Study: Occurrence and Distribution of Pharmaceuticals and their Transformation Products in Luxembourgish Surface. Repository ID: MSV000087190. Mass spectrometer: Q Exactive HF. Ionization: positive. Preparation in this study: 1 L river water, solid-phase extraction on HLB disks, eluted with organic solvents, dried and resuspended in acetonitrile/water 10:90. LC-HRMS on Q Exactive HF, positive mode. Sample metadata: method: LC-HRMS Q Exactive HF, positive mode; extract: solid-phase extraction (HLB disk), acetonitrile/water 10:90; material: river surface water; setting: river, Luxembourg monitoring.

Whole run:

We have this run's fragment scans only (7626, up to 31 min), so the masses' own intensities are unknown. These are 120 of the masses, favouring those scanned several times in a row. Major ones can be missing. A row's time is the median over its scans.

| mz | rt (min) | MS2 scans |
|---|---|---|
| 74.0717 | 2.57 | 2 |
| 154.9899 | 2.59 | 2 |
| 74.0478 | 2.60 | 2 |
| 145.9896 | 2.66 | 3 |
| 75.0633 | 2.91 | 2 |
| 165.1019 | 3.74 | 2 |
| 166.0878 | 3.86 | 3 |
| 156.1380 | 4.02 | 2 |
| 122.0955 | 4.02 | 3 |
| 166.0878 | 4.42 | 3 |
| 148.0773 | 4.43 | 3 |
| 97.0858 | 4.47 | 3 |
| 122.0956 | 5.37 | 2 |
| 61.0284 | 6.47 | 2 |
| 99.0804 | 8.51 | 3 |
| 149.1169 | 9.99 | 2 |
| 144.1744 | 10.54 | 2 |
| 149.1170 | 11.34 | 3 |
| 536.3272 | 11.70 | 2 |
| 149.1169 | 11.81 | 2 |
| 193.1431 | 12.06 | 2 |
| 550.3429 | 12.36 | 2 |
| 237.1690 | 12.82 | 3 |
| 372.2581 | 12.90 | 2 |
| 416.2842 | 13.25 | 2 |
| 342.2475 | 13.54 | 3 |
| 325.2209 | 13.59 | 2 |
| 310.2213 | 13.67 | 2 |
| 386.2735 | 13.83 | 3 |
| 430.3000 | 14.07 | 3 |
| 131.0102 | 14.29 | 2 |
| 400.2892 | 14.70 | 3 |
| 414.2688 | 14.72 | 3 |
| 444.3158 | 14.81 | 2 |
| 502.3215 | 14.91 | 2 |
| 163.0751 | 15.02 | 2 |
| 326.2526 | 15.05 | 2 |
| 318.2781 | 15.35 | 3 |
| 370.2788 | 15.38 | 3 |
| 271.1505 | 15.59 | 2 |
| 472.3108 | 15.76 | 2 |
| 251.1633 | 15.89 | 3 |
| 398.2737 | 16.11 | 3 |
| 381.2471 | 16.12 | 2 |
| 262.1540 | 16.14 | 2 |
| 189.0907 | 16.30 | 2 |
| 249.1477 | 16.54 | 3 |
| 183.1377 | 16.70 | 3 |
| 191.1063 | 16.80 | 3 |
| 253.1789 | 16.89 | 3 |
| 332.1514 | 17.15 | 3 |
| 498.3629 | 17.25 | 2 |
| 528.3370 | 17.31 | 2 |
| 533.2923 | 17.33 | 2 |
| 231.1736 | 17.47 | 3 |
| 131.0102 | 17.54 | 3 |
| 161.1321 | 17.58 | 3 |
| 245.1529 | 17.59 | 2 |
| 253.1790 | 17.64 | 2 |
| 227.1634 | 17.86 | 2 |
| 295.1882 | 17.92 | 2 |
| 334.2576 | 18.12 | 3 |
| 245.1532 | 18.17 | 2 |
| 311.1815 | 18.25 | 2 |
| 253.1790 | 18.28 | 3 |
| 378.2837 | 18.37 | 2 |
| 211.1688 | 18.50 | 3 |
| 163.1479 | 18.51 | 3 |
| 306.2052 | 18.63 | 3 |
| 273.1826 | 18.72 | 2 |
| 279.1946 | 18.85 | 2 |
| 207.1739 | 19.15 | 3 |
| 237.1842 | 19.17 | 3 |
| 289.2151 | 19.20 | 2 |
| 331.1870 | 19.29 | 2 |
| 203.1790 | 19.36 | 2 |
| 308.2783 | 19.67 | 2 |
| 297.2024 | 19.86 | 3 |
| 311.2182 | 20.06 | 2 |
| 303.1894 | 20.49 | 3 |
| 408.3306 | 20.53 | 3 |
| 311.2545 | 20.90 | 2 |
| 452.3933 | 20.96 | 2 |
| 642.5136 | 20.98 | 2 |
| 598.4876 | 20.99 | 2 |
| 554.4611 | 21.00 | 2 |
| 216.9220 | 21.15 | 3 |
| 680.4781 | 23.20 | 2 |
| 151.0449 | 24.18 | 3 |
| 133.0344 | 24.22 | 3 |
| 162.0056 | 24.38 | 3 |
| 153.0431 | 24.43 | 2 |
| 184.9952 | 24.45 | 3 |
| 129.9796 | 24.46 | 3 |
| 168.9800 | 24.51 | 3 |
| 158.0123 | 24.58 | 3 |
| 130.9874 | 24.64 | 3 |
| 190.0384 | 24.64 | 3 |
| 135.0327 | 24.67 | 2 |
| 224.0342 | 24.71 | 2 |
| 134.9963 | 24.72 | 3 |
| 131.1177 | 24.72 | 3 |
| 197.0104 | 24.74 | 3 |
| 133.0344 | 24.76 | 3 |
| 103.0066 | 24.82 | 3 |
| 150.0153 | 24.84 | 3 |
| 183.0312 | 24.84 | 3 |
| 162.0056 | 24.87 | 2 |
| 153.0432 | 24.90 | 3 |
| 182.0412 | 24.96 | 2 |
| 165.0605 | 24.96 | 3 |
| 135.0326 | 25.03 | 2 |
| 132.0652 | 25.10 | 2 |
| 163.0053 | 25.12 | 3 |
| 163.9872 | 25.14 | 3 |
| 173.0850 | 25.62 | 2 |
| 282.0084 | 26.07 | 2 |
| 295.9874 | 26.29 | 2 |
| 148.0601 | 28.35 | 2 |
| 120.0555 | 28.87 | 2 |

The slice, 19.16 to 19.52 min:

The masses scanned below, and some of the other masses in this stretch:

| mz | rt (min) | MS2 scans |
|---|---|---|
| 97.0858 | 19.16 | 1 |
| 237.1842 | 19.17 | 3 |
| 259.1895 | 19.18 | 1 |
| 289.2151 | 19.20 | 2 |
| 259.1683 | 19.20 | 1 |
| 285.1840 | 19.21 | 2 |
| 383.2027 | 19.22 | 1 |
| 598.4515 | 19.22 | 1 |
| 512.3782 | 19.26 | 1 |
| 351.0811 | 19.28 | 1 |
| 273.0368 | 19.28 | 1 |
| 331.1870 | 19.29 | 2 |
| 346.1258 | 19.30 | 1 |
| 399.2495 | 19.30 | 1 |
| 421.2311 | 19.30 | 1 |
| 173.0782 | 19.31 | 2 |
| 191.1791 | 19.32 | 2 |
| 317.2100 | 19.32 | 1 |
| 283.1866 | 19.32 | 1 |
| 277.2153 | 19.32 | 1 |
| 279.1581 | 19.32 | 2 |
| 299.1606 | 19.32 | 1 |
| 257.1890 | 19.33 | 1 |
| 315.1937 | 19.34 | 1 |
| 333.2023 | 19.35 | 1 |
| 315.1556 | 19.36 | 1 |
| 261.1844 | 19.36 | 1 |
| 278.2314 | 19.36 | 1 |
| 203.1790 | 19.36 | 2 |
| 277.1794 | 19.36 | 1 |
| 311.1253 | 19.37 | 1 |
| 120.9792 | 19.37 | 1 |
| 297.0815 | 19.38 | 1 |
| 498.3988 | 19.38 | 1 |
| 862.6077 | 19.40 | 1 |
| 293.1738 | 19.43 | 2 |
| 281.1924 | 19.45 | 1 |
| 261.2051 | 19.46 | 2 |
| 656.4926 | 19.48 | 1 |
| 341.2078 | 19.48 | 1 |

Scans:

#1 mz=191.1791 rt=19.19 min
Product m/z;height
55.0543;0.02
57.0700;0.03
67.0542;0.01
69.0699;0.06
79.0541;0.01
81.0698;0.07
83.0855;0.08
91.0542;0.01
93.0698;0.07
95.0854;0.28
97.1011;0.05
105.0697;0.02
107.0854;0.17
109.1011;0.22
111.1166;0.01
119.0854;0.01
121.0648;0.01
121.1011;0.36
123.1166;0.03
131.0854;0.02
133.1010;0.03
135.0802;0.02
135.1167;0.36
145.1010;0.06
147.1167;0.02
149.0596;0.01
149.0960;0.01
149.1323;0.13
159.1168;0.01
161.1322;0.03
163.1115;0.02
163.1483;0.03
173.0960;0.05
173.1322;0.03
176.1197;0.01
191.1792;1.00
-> Composition C14H23+; not identified further. Confidence 1.00.
Assigned peaks:
191.1792: precursor
163.1483: C12H19+
161.1322: C12H17+
149.1323: C11H17+
147.1167: C11H15+
135.1167: C10H15+
133.1010: C10H13+
123.1166: C9H15+
121.1011: C9H13+
109.1011: C8H13+
107.0854: C8H11+
105.0697: C8H9+
97.1011: C7H13+
95.0854: C7H11+
93.0698: C7H9+
83.0855: C6H11+
81.0698: C6H9+
69.0699: C5H9+
67.0542: C5H7+
57.0700: C4H9+
55.0543: C4H7+

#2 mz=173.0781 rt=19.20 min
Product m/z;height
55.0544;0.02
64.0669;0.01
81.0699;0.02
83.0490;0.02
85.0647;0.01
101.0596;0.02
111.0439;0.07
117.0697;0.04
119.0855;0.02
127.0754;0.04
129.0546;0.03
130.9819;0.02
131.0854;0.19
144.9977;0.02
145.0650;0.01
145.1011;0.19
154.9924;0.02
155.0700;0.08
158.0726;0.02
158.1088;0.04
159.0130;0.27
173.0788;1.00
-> Unknown.

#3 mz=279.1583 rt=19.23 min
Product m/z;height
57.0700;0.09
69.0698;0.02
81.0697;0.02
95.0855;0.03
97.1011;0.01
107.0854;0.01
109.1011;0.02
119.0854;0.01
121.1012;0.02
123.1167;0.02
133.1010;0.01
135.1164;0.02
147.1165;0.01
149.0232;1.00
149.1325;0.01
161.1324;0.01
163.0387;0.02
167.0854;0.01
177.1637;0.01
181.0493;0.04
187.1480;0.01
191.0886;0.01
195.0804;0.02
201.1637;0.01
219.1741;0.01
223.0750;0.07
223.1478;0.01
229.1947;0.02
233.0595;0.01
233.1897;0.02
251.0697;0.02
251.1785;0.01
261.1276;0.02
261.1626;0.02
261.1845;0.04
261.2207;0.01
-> C16H23O4+; most likely C16H22O4 as [M+H]+. No structure assigned. Confidence 0.94. Likely class: Benzene and substituted derivatives.
Assigned peaks:
149.0232: C8H5O3+
57.0700: C4H9+

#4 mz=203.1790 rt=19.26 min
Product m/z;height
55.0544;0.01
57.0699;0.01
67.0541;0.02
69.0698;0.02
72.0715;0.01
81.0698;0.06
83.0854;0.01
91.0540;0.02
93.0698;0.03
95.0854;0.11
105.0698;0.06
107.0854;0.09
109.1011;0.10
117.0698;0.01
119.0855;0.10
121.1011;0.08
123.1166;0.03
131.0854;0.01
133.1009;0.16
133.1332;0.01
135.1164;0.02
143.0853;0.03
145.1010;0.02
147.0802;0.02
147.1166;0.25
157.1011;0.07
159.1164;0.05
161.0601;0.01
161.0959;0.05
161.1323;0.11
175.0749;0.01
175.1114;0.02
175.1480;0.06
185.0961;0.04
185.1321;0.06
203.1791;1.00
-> Composition C15H23+; not identified further. Confidence 1.00.
Assigned peaks:
203.1791: precursor
175.1480: C13H19+
161.1323: C12H17+
159.1164: C12H15+
147.1166: C11H15+
145.1010: C11H13+
135.1164: C10H15+
133.1009: C10H13+
123.1166: C9H15+
121.1011: C9H13+
119.0855: C9H11+
117.0698: C9H9+
109.1011: C8H13+
107.0854: C8H11+
105.0698: C8H9+
95.0854: C7H11+
93.0698: C7H9+
91.0540: C7H7+
83.0854: C6H11+
81.0698: C6H9+
69.0698: C5H9+
67.0541: C5H7+
57.0699: C4H9+

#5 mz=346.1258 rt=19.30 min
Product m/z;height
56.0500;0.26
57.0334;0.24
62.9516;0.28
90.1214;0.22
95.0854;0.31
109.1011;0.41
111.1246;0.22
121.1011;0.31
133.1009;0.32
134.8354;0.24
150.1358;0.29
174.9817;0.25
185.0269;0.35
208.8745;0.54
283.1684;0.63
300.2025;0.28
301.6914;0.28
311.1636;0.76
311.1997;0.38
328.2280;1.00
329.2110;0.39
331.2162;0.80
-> Composition C12H29NO4PS2+; not identified further. This ion alone may not settle the call.

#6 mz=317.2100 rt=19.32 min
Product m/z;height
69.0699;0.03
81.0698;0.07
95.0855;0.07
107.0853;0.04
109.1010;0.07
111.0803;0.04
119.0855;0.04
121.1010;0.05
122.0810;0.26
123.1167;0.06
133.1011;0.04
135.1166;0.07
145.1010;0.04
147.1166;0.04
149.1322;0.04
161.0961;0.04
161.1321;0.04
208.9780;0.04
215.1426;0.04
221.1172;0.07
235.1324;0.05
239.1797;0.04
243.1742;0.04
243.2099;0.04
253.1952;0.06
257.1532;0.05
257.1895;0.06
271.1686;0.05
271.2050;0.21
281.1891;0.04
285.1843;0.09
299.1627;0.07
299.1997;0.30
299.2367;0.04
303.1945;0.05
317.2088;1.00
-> Tentative composition C20H29O3+. Confidence 0.88.
Chance of each structure for C20H28O3 [M+H]+:
21% CC(C)(O)c1ccc2c(c1)CCC1C(C)(C(=O)O)CCCC21C
12% 12-hydroxy-kaura-9(11),16-dien-18-oic acid, C=C1CC23CCC4C(C)(C(=O)O)CCCC4(C)C2=CC(O)C1C3
3% CC1(C(=O)O)CCCC2(C)C3=CCC4CC3(C=C4CO)CCC12
64% not listed
Assigned peaks:
317.2088: precursor
303.1945: C19H27O3+
299.1997: C20H27O2+
285.1843: C19H25O2+
281.1891: C20H25O+
271.2050: C19H27O+
271.1686: C18H23O2+
257.1895: C18H25O+
257.1532: C17H21O2+
253.1952: C19H25+
243.2099: C18H27+
243.1742: C17H23O+
239.1797: C18H23+
235.1324: C14H19O3+
221.1172: C13H17O3+
215.1426: C15H19O+
161.1321: C12H17+
161.0961: C11H13O+
149.1322: C11H17+
147.1166: C11H15+
145.1010: C11H13+
135.1166: C10H15+
133.1011: C10H13+
123.1167: C9H15+
121.1010: C9H13+
119.0855: C9H11+
111.0803: C7H11O+
109.1010: C8H13+
107.0853: C8H11+
95.0855: C7H11+
81.0698: C6H9+
69.0699: C5H9+

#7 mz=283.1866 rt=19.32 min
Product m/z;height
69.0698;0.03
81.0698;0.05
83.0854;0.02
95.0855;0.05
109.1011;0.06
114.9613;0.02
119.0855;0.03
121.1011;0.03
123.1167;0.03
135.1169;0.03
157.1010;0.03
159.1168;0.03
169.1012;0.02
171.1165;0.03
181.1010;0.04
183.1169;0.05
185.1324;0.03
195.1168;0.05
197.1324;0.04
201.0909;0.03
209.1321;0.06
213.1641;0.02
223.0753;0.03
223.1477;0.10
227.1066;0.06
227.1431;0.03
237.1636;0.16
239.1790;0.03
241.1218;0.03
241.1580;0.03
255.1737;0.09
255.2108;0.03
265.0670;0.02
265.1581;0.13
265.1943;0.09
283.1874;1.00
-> Tentative composition C11H27N2O6+. The call may need more than this one scan.

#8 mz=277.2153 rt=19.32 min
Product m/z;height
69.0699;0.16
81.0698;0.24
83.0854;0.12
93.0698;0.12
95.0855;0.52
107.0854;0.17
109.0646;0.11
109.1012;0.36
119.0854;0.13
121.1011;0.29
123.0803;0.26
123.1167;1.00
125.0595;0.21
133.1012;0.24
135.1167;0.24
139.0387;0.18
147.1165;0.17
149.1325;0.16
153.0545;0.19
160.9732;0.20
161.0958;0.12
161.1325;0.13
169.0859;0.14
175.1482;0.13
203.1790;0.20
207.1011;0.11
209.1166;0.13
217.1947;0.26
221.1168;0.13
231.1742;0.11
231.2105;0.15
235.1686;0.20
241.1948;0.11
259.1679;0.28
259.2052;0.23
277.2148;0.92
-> Composition C18H29O2+; not identified further. Confidence 1.00.
Assigned peaks:
277.2148: precursor
259.2052: C18H27O+
241.1948: C18H25+
235.1686: C15H23O2+
231.2105: C17H27+
231.1742: C16H23O+
217.1947: C16H25+
203.1790: C15H23+
175.1482: C13H19+
161.1325: C12H17+
161.0958: C11H13O+
149.1325: C11H17+
147.1165: C11H15+
135.1167: C10H15+
133.1012: C10H13+
125.0595: C7H9O2+
123.1167: C9H15+
123.0803: C8H11O+
121.1011: C9H13+
119.0854: C9H11+
109.1012: C8H13+
109.0646: C7H9O+
107.0854: C8H11+
95.0855: C7H11+
93.0698: C7H9+
83.0854: C6H11+
81.0698: C6H9+
69.0699: C5H9+

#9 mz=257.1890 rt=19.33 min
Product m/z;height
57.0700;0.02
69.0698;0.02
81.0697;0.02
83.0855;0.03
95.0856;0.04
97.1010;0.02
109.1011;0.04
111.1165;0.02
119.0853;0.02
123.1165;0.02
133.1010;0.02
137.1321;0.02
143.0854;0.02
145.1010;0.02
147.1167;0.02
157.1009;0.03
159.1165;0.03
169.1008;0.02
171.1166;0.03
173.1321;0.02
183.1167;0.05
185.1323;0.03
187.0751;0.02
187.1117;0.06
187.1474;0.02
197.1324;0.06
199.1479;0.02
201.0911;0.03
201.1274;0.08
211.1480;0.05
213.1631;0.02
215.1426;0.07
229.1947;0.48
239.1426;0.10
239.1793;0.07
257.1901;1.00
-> Composition C18H25O+; not identified further. Confidence 1.00.
Assigned peaks:
257.1901: precursor
239.1793: C18H23+
229.1947: C17H25+
215.1426: C15H19O+
213.1631: C16H21+
211.1480: C16H19+
201.1274: C14H17O+
199.1479: C15H19+
197.1324: C15H17+
187.1117: C13H15O+
185.1323: C14H17+
183.1167: C14H15+
171.1166: C13H15+
169.1008: C13H13+
159.1165: C12H15+
157.1009: C12H13+
147.1167: C11H15+
133.1010: C10H13+
123.1165: C9H15+
111.1165: C8H15+
109.1011: C8H13+
97.1010: C7H13+
95.0856: C7H11+
83.0855: C6H11+
81.0697: C6H9+
57.0700: C4H9+

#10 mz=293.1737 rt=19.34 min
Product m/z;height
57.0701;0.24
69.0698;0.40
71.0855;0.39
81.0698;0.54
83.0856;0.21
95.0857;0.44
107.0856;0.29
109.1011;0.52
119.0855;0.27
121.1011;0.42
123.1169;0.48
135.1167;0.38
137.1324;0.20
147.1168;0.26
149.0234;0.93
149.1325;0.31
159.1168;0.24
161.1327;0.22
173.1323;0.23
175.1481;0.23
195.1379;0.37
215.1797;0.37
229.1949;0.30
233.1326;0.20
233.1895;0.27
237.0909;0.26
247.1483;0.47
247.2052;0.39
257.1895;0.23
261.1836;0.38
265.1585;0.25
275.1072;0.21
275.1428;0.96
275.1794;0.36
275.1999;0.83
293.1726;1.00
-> C17H25O4+; most likely C17H24O4 as [M+H]+. No structure assigned. Confidence 0.78.
Assigned peaks:
293.1726: precursor
215.1797: C16H23+
195.1379: C12H19O2+
175.1481: C13H19+
173.1323: C13H17+
161.1327: C12H17+
159.1168: C12H15+
149.1325: C11H17+
149.0234: C8H5O3+
147.1168: C11H15+
137.1324: C10H17+
135.1167: C10H15+
123.1169: C9H15+
121.1011: C9H13+
119.0855: C9H11+
109.1011: C8H13+
107.0856: C8H11+
95.0857: C7H11+
83.0856: C6H11+
81.0698: C6H9+
71.0855: C5H11+
69.0698: C5H9+
57.0701: C4H9+

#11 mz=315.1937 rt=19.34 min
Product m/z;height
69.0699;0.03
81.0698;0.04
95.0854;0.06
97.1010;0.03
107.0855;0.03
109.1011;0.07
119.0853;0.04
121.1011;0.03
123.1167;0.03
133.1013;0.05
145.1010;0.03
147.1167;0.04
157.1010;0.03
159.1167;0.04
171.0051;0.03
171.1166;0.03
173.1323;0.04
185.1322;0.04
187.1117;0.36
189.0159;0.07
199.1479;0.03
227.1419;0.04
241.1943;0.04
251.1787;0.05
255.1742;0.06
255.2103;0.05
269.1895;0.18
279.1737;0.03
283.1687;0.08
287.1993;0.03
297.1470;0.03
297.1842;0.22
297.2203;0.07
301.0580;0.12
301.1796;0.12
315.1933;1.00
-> Tentative composition C20H27O3+. This scan alone may not settle the call. Confidence 0.70.
Chance of each structure for C20H26O3 [M+H]+:
30% CC(C)c1ccc2c(c1)C(=O)CC1C(C)(C(=O)O)CCCC21C
5% CC(C)c1ccc2c(c1)C(=O)CC1C(C)(OC=O)CCCC21C
4% 12-Oxograndiflorenic acid, C=C1CC23CCC4C(C)(C(=O)O)CCCC4(C)C2=CC(=O)C1C3
3% CC(C)c1ccc2c(c1)CC(=O)C1C(C)(C(=O)O)CCCC21C
58% not listed
Assigned peaks:
315.1933: precursor
301.1796: C19H25O3+
297.1842: C20H25O2+
287.1993: C19H27O2+
283.1687: C19H23O2+
279.1737: C20H23O+
269.1895: C19H25O+
255.1742: C18H23O+
251.1787: C19H23+
241.1943: C18H25+
227.1419: C16H19O+
199.1479: C15H19+
187.1117: C13H15O+
185.1322: C14H17+
173.1323: C13H17+
171.1166: C13H15+
159.1167: C12H15+
157.1010: C12H13+
147.1167: C11H15+
145.1010: C11H13+
133.1013: C10H13+
123.1167: C9H15+
121.1011: C9H13+
119.0853: C9H11+
109.1011: C8H13+
107.0855: C8H11+
97.1010: C7H13+
95.0854: C7H11+
81.0698: C6H9+
69.0699: C5H9+

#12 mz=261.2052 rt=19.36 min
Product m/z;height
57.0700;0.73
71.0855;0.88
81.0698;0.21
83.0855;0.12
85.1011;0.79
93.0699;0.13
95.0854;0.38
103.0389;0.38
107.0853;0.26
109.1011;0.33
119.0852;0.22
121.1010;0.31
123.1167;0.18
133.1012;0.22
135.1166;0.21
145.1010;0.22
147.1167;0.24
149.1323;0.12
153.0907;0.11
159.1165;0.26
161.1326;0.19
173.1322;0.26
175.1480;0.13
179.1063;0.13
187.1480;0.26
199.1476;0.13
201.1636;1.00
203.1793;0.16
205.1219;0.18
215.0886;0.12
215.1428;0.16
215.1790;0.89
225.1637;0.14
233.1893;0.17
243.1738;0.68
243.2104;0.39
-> Fragments with one fitting formula: 103.0389 C4H7O3+, 85.1011 C6H13+, 83.0855 C6H11+, 71.0855 C5H11+, 57.0700 C4H9+.

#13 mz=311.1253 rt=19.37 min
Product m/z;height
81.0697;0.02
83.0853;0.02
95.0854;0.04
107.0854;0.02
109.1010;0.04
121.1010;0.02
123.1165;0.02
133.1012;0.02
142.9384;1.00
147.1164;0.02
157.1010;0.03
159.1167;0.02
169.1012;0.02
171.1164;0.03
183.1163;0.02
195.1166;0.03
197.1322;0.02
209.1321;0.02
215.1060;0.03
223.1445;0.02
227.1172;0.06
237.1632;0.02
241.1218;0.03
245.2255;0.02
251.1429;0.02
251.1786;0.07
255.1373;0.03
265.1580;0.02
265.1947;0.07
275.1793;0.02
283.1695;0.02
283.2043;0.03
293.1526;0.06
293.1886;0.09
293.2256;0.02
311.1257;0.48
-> Tentative composition C14H19N2O6+. The call may need more than this one scan.

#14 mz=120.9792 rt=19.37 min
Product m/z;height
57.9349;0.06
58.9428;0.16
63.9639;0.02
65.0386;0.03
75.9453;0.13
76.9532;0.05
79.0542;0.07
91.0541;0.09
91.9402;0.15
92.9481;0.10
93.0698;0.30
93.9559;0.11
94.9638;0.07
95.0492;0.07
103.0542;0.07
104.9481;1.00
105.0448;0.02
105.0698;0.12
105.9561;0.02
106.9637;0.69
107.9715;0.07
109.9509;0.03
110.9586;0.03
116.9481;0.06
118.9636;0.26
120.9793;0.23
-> Likely inorganic or metal-containing ion. Confidence 0.80.

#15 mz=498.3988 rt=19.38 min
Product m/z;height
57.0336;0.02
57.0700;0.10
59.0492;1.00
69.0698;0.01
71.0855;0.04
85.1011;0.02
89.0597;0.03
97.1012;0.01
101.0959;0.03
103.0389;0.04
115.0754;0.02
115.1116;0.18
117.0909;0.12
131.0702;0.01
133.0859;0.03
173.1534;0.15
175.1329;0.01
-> C25H56NO8+; most likely C25H52O8 as [M+NH4]+. No structure assigned. Confidence 0.98. Likely class: Organooxygen compounds.
Chance of each structure for C25H52O8 [M+NH4]+:
36% CCCCOCC(C)OCC(C)OCC(C)OCC(C)OCC(C)OCC(C)OCC(C)O
7% CCCCOC(C)COC(C)COC(C)COC(C)COC(C)COC(C)COC(C)CO
5% CCC(C)OCC(C)OCC(C)OCC(C)OCC(C)OCC(C)OCC(C)OCC(C)O
4% CC(C)COC(C)COC(C)COC(C)COC(C)COC(C)COC(C)COC(C)CO
48% not listed
Assigned peaks:
173.1534: C10H21O2+
117.0909: C6H13O2+
115.1116: C7H15O+
103.0389: C4H7O3+
59.0492: C3H7O+
57.0700: C4H9+

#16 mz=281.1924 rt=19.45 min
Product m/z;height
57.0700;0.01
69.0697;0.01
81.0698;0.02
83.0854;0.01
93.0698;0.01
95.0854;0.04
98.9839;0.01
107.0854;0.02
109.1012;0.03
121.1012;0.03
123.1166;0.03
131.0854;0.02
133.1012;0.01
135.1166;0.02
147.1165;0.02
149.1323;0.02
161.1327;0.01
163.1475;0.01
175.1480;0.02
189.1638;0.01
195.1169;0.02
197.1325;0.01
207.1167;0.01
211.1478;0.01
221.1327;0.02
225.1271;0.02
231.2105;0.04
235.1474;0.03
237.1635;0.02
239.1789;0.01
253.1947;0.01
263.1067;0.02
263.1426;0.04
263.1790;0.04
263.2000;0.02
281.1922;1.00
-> Fragments with one fitting formula: 163.1475 C12H19+, 161.1327 C12H17+, 149.1323 C11H17+, 147.1165 C11H15+, 135.1166 C10H15+, 133.1012 C10H13+, 123.1166 C9H15+, 121.1012 C9H13+, 109.1012 C8H13+, 107.0854 C8H11+, 95.0854 C7H11+, 93.0698 C7H9+, 83.0854 C6H11+, 81.0698 C6H9+, 69.0697 C5H9+, 57.0700 C4H9+.

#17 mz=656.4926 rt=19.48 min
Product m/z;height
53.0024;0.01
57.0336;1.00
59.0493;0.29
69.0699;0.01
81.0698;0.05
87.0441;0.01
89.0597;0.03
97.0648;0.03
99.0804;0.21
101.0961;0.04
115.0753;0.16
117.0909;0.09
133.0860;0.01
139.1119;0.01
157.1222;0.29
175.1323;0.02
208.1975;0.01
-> C33H70NO11+; most likely C33H66O11 as [M+NH4]+. No structure assigned. Confidence 0.96. Likely class: Organooxygen compounds.
Chance of each structure for C33H66O11 [M+NH4]+:
10% C=CCOCC(C)OCC(C)OCC(C)OCC(C)OCC(C)OCC(C)OCC(C)OCC(C)OCC(C)OCC(C)O (in silico)
8% C=CCOC(C)COC(C)COC(C)COC(C)COC(C)COC(C)COC(C)COC(C)COC(C)COC(C)CO (in silico)
3% CCC(C)(C)C(=O)OCC(C)OCC(C)OCC(C)OCC(C)OCC(C)OCC(C)OCC(C)OCC(C)OCC(C)O
3% C=CCOCCCOCCCOCCCOCCCOCCCOCCCOCCCOCCCOCCCOCC(C)O
76% not listed
Assigned peaks:
157.1222: C9H17O2+
117.0909: C6H13O2+
115.0753: C6H11O2+
101.0961: C6H13O+
99.0804: C6H11O+
81.0698: C6H9+
59.0493: C3H7O+
57.0336: C3H5O+

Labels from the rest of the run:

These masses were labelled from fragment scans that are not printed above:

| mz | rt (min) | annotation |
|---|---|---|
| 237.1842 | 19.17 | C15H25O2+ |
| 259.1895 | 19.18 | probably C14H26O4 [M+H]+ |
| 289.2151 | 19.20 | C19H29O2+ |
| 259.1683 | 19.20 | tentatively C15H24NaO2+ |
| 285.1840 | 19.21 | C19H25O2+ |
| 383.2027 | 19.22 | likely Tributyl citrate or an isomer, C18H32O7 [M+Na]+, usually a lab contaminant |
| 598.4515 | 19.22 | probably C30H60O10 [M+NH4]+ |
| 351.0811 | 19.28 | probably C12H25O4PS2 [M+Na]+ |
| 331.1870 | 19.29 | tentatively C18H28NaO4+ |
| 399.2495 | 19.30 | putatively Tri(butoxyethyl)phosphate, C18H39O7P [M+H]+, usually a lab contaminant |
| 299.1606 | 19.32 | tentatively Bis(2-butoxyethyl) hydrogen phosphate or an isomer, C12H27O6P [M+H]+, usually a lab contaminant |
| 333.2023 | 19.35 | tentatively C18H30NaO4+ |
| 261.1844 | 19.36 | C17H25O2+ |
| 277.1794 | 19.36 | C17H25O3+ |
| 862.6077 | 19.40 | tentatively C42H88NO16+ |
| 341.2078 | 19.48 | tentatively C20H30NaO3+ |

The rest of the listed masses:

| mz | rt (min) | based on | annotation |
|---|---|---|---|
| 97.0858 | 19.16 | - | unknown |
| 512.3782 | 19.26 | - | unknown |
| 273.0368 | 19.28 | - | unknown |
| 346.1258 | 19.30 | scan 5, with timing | probably [M+NH4]+ of the molecule that gives 351.0811 (C12H25O4PS2) |
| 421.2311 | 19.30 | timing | probably [M+Na]+ of the molecule that gives 399.2495 (putatively Tri(butoxyethyl)phosphate), usually a lab contaminant |
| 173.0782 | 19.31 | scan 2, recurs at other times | unknown (perhaps background, or a peak's tail) |
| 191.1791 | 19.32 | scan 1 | C14H23+ |
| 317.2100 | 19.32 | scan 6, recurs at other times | tentatively C20H29O3+ (perhaps background, or a peak's tail) |
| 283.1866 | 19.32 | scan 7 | tentatively C11H27N2O6+ |
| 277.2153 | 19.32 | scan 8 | C18H29O2+ |
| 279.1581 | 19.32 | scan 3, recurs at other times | probably C16H22O4 [M+H]+ (perhaps background, or a peak's tail) |
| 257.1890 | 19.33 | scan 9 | C18H25O+ |
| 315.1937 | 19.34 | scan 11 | tentatively C20H27O3+ |
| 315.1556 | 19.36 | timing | probably [M+Na]+ of the molecule that gives 293.1738 (C17H24O4) |
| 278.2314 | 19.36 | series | likely a PEG-type polymer or detergent, one of a series with steps of C2H4O |
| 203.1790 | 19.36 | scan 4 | C15H23+ |
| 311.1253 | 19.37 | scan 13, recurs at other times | tentatively C14H19N2O6+ (perhaps background, or a peak's tail) |
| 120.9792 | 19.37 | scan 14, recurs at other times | probably an inorganic or metal-containing ion (perhaps background, or a peak's tail) |
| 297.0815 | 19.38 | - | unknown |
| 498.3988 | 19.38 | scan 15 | probably C25H52O8 [M+NH4]+, in a PEG-type series, so probably a contaminant |
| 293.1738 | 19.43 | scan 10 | probably C17H24O4 [M+H]+ |
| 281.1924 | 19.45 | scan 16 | unknown |
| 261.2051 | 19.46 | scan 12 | unknown |
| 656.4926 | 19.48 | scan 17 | probably C33H66O11 [M+NH4]+ |

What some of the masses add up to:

- At 19.28 min, 2 masses probably come from one molecule, C12H25O4PS2: 351.0811 [M+Na]+ and 346.1258 [M+NH4]+.
- At 19.30 min, 2 masses probably come from one molecule, putatively Tri(butoxyethyl)phosphate (C18H39O7P), usually a lab contaminant: 399.2495 [M+H]+ and 421.2311 [M+Na]+.
- At 19.43 min, 2 masses probably come from one molecule, C17H24O4: 293.1738 [M+H]+ and 315.1556 [M+Na]+.